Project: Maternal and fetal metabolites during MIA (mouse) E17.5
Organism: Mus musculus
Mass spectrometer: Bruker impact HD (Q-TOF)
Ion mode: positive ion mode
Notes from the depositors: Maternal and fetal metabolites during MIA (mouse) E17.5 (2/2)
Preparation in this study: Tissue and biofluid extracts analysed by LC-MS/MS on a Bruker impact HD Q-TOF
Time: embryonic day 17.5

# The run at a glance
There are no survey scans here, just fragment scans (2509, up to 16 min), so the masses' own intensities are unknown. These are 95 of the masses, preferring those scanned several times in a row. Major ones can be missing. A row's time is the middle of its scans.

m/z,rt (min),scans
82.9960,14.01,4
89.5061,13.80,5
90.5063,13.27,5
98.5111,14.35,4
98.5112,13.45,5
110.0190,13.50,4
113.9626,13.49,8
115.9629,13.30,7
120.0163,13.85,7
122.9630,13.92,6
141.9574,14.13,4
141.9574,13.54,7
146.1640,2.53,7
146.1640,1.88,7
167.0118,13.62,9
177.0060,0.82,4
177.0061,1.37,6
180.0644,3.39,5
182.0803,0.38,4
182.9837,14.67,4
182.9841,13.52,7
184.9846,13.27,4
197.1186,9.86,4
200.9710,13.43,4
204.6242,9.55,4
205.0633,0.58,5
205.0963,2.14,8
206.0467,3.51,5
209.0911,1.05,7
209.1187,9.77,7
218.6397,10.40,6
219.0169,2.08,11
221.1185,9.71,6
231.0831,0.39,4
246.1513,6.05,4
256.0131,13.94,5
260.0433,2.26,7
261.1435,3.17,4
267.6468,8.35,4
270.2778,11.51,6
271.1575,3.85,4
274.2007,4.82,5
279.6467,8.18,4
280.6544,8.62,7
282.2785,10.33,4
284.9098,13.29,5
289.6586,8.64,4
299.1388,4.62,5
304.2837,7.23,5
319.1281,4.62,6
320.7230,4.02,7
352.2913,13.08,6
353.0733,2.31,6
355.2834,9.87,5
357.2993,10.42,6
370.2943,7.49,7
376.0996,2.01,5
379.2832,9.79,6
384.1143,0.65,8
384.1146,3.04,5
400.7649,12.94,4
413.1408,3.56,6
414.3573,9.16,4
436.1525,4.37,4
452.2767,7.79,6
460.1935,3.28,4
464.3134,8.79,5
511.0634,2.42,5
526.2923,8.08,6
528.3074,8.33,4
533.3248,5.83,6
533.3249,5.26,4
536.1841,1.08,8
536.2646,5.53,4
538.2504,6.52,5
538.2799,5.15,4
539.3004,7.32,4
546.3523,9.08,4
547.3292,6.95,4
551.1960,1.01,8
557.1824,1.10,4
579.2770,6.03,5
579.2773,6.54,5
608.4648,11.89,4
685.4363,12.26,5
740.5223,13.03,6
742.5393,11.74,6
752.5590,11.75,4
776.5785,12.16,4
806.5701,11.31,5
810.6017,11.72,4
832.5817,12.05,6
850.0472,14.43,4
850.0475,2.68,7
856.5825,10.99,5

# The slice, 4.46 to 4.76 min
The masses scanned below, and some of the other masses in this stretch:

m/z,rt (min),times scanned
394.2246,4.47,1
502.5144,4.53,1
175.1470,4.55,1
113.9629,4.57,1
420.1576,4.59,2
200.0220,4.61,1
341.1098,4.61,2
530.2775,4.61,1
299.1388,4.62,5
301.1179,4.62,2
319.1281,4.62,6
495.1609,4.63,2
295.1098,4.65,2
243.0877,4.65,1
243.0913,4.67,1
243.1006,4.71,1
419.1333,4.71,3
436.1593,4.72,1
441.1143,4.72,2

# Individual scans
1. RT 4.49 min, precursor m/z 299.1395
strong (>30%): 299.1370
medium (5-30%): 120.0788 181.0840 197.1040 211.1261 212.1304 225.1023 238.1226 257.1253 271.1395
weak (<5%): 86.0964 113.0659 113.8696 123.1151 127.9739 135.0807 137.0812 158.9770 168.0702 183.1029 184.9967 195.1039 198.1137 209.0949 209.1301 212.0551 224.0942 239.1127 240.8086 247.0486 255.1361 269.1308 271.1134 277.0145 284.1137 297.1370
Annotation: Best ion formula, uncertain: C17H19N2O3+. This scan alone may not settle the call. Estimated probability 0.62.
Fragment ions: 299.1370: precursor | 284.1137: C16H16N2O3+• | 238.1226: C16H16NO+ | 225.1023: C14H13N2O+ | 224.0942: C14H12N2O+• | 212.1304: C14H16N2+• | 209.0949: C15H13O+ | 198.1137: C13H14N2+• | 197.1040: C10H15NO3+• | 195.1039: C14H13N+• | 183.1029: C13H13N+• | 181.0840: C10H13O3+ | 135.0807: C9H11O+ | 86.0964: C5H12N+

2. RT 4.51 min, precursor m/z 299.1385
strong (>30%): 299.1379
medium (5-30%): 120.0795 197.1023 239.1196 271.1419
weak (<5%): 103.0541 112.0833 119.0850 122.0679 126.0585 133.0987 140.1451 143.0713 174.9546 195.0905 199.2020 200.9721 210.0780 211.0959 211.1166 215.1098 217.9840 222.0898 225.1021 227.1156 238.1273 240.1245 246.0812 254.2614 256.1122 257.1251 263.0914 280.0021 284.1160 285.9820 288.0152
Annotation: Likely formula C17H18N2O3 ([M+H]+, ion C17H19N2O3+).

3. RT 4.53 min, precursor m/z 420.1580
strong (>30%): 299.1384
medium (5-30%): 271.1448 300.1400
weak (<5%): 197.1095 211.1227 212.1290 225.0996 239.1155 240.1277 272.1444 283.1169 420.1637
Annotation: Likely formula C20H25N3O5S ([M+H]+, ion C20H26N3O5S+). Estimated probability 0.75.
Fragment ions: 299.1384: C17H19N2O3+

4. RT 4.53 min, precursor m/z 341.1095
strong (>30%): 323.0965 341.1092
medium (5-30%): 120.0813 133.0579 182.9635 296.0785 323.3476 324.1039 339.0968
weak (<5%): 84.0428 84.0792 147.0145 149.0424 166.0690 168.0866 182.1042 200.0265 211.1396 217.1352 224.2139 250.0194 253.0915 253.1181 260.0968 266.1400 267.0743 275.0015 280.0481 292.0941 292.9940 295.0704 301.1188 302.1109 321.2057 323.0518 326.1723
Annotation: The ion is C16H18N2NaO5+. Another ion of the same compound would help confirm this.

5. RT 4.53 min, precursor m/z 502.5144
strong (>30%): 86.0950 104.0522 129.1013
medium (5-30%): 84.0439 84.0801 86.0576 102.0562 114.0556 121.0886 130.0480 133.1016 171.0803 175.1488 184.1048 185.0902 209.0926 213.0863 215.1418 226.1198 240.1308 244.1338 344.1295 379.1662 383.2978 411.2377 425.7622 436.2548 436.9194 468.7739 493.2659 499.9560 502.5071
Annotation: Low-mass fragments fit 84.0801 C5H10N+, 84.0439 C4H6NO+. Possible markers: 84.0801 (lysine or pipecolate immonium).

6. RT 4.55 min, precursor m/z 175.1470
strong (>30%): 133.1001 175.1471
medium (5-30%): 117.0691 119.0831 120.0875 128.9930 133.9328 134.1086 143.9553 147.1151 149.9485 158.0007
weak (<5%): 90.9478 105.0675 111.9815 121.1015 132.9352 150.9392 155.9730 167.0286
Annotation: Best ion formula, uncertain: C13H19+. May be an in-source fragment. Estimated probability 0.75.
Fragment ions: 175.1471: precursor | 147.1151: C11H15+ | 134.1086: C10H14+• | 133.1001: C10H13+ | 121.1015: C9H13+ | 117.0691: C9H9+

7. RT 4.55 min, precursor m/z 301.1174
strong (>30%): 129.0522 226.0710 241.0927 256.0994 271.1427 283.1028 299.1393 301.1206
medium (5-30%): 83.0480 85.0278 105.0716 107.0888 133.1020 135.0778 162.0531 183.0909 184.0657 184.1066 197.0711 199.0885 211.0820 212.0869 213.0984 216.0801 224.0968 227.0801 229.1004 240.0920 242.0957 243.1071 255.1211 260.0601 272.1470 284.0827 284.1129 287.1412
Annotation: Low-mass fragments fit 85.0278 C4H5O2+.

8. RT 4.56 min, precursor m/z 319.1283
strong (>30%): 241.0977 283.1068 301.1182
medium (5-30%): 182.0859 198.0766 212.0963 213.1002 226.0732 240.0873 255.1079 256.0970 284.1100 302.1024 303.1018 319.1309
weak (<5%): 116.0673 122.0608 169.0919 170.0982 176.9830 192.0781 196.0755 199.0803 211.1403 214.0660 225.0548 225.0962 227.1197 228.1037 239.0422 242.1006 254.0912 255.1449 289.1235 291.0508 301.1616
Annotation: Likely formula C16H18N2O5 ([M+H]+, ion C16H19N2O5+). This scan alone may not settle the call. Estimated probability 0.92.
Fragment ions: 319.1309: precursor | 302.1024: C16H16NO5+ | 301.1182: C16H17N2O4+ | 283.1068: C16H15N2O3+ | 255.1079: C12H17NO5+• | 240.0873: C14H12N2O2+• | 226.0732: C13H10N2O2+• | 213.1002: C13H13N2O+
Structure candidates for C16H18N2O5 [M+H]+, most likely first: C=CC1=C(C)C(=O)NC1(O)C=C1NC(=O)C(CCC(=O)O)=C1C (0.17) | C=CC1=C(C)C(=O)NC1=CC1(O)NC(=O)C(CCC(=O)O)=C1C (0.07) | C=CC1=C(C)C(O)(C=C2NC(=O)C(CCC(=O)O)=C2C)NC1=O (0.05) | none of these (0.71)

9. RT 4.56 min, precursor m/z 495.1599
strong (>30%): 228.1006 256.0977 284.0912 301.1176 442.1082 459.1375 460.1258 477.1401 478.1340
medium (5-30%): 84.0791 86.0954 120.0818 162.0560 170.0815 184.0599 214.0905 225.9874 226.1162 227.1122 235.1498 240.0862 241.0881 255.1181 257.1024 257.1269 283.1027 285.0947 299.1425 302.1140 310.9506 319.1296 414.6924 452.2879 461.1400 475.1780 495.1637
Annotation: Precursor loses 2 H2O to 459.1375. Candidate ion formulas, none certain: C22H27N2O11+, score 0.77. Under C22H27N2O11+: assigned product ions: 478.1340 C22H24NO11+, 459.1375 C22H23N2O9+, 319.1296 C21H19O3+, 301.1176 C16H17N2O4+, 284.0912 C16H14NO4+, 257.1269 C15H17N2O2+, 255.1181 C8H19N2O7+, 240.0862 C11H14NO5+, 228.1006 C14H14NO2+, 227.1122 C8H19O7+, 214.0905 C6H16NO7+, 184.0599 C8H10NO4+, 86.0954 C5H12N+.

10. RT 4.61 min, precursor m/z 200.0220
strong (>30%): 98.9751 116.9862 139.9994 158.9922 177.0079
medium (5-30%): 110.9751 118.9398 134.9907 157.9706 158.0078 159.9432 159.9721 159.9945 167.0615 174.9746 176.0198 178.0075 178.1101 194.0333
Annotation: Probably not a sample metabolite as such: calcium adduct ion, CaC6H10NO4+. Estimated probability 0.97.

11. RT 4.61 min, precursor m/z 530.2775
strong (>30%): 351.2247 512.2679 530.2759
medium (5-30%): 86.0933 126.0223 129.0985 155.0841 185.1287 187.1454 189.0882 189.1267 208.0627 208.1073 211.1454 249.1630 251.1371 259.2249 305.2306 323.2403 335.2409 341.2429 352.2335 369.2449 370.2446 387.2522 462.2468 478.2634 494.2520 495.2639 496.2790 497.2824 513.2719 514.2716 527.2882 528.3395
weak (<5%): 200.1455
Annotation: Best ion formula, uncertain: C26H44NO8S+. The call may need more than this one scan.

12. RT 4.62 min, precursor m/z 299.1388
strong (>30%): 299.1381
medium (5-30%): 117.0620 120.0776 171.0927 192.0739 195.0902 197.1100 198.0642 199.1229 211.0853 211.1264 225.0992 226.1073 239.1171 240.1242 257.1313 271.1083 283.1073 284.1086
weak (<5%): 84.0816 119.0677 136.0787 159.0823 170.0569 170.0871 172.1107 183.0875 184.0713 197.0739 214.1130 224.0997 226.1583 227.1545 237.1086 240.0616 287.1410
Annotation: Likely formula C17H18N2O3 ([M+H]+, ion C17H19N2O3+).

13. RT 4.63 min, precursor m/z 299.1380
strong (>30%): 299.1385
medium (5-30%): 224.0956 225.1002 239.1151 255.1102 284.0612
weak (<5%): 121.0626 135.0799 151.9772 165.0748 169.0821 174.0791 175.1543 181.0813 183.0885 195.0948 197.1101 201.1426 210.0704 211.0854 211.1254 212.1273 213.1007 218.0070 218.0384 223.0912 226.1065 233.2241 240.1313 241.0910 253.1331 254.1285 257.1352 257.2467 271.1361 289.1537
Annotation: Best ion formula, uncertain: C17H19N2O3+.

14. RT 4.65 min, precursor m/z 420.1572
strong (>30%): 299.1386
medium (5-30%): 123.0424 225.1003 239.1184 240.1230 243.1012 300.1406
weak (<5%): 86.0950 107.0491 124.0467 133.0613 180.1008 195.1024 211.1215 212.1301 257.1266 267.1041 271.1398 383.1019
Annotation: Likely formula C20H25N3O5S ([M+H]+, ion C20H26N3O5S+). Estimated probability 0.73.
Fragment ions: 299.1386: C17H19N2O3+ | 243.1012: C15H15O3+ | 240.1230: C12H18NO4+ | 225.1003: C14H13N2O+

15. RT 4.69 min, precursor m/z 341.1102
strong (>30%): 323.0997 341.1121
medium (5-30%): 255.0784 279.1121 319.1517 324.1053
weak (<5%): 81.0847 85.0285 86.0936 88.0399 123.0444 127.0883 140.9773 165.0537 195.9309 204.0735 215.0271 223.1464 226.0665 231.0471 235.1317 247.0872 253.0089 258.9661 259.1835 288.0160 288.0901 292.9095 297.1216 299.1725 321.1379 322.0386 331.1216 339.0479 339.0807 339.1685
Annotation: Comes out with scan 8, and together they fit one molecule, C16H18N2O5, as [M+H]+ there and [M+Na]+ here. Going by this scan only: Precursor loses H2O to 323.0997. Low-mass fragments fit 85.0285 C4H5O2+. Candidate ion formulas, none certain: C16H16F3N2O3+, score 0.16.

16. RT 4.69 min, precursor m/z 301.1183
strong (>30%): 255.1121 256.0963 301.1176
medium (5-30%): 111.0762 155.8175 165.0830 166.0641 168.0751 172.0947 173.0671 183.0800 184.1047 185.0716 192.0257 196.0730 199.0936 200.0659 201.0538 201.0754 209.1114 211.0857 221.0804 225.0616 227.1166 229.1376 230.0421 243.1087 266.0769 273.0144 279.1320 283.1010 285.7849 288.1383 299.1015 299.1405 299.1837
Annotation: Elutes with scan 8, and together they fit one molecule, C16H18N2O5, as [M+H]+ there and [M+H-H2O]+ here. So this ion is probably C16H17N2O4+.
Fragment ions: 301.1176: precursor | 256.0963: C15H14NO3+ | 255.1121: C15H15N2O2+ | 227.1166: C14H15N2O+ | 221.0804: C12H13O4+ | 211.0857: C13H11N2O+ | 201.0538: C12H9O3+ | 183.0800: C13H11O+ | 166.0641: C12H8N+

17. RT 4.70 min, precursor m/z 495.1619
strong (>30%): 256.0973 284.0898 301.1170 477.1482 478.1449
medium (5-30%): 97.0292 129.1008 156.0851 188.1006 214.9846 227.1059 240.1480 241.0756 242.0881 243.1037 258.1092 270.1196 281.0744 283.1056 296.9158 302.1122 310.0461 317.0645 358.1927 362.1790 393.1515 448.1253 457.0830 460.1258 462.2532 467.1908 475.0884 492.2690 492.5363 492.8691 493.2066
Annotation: Precursor loses H2O to 477.1482.

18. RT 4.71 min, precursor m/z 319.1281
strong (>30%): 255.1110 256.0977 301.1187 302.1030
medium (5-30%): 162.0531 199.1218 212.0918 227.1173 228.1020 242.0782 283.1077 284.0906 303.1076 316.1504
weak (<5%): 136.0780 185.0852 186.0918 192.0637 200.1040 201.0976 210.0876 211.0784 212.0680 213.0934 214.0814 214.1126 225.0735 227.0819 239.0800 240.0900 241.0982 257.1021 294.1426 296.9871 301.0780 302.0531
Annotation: The ion is C16H19N2O5+. This scan alone may not settle the call.

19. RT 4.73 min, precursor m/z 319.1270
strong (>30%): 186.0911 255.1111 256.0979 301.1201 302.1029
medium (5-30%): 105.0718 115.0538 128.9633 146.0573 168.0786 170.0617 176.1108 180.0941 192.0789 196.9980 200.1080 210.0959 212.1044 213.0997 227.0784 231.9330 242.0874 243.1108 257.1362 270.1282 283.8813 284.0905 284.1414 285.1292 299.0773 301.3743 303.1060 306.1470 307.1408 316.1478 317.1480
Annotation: The ion is C16H19N2O5+. This scan alone may not settle the call.

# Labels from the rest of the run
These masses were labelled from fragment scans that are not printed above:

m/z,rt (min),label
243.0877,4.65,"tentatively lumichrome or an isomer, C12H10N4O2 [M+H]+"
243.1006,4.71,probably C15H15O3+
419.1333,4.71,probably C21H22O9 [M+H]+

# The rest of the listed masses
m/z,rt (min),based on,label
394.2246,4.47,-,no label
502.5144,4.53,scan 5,no label
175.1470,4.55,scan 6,tentatively C13H19+
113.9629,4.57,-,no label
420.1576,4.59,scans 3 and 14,probably C20H25N3O5S [M+H]+
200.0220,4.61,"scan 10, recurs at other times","probably a calcium adduct ion (perhaps background, or a peak's tail)"
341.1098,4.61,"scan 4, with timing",probably [M+Na]+ of the molecule that gives 319.1281 (C16H18N2O5)
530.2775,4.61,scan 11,tentatively C26H44NO8S+
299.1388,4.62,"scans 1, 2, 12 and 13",probably C17H18N2O3 [M+H]+
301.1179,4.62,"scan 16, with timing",probably [M+H-H2O]+ of the molecule that gives 319.1281 (C16H18N2O5)
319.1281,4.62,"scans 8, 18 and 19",probably C16H18N2O5 [M+H]+
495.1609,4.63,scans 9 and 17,no label
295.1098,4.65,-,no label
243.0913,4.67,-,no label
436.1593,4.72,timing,probably [M+NH4]+ of the molecule that gives 419.1333 (C21H22O9)
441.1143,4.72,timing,probably [M+Na]+ of the molecule that gives 419.1333 (C21H22O9)

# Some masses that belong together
- At 4.62 min, 3 masses probably come from one molecule, C16H18N2O5: 319.1281 [M+H]+, 341.1098 [M+Na]+ and 301.1179 [M+H-H2O]+.
- At 4.71 min, 3 masses probably come from one molecule, C21H22O9: 419.1333 [M+H]+, 441.1143 [M+Na]+ and 436.1593 [M+NH4]+.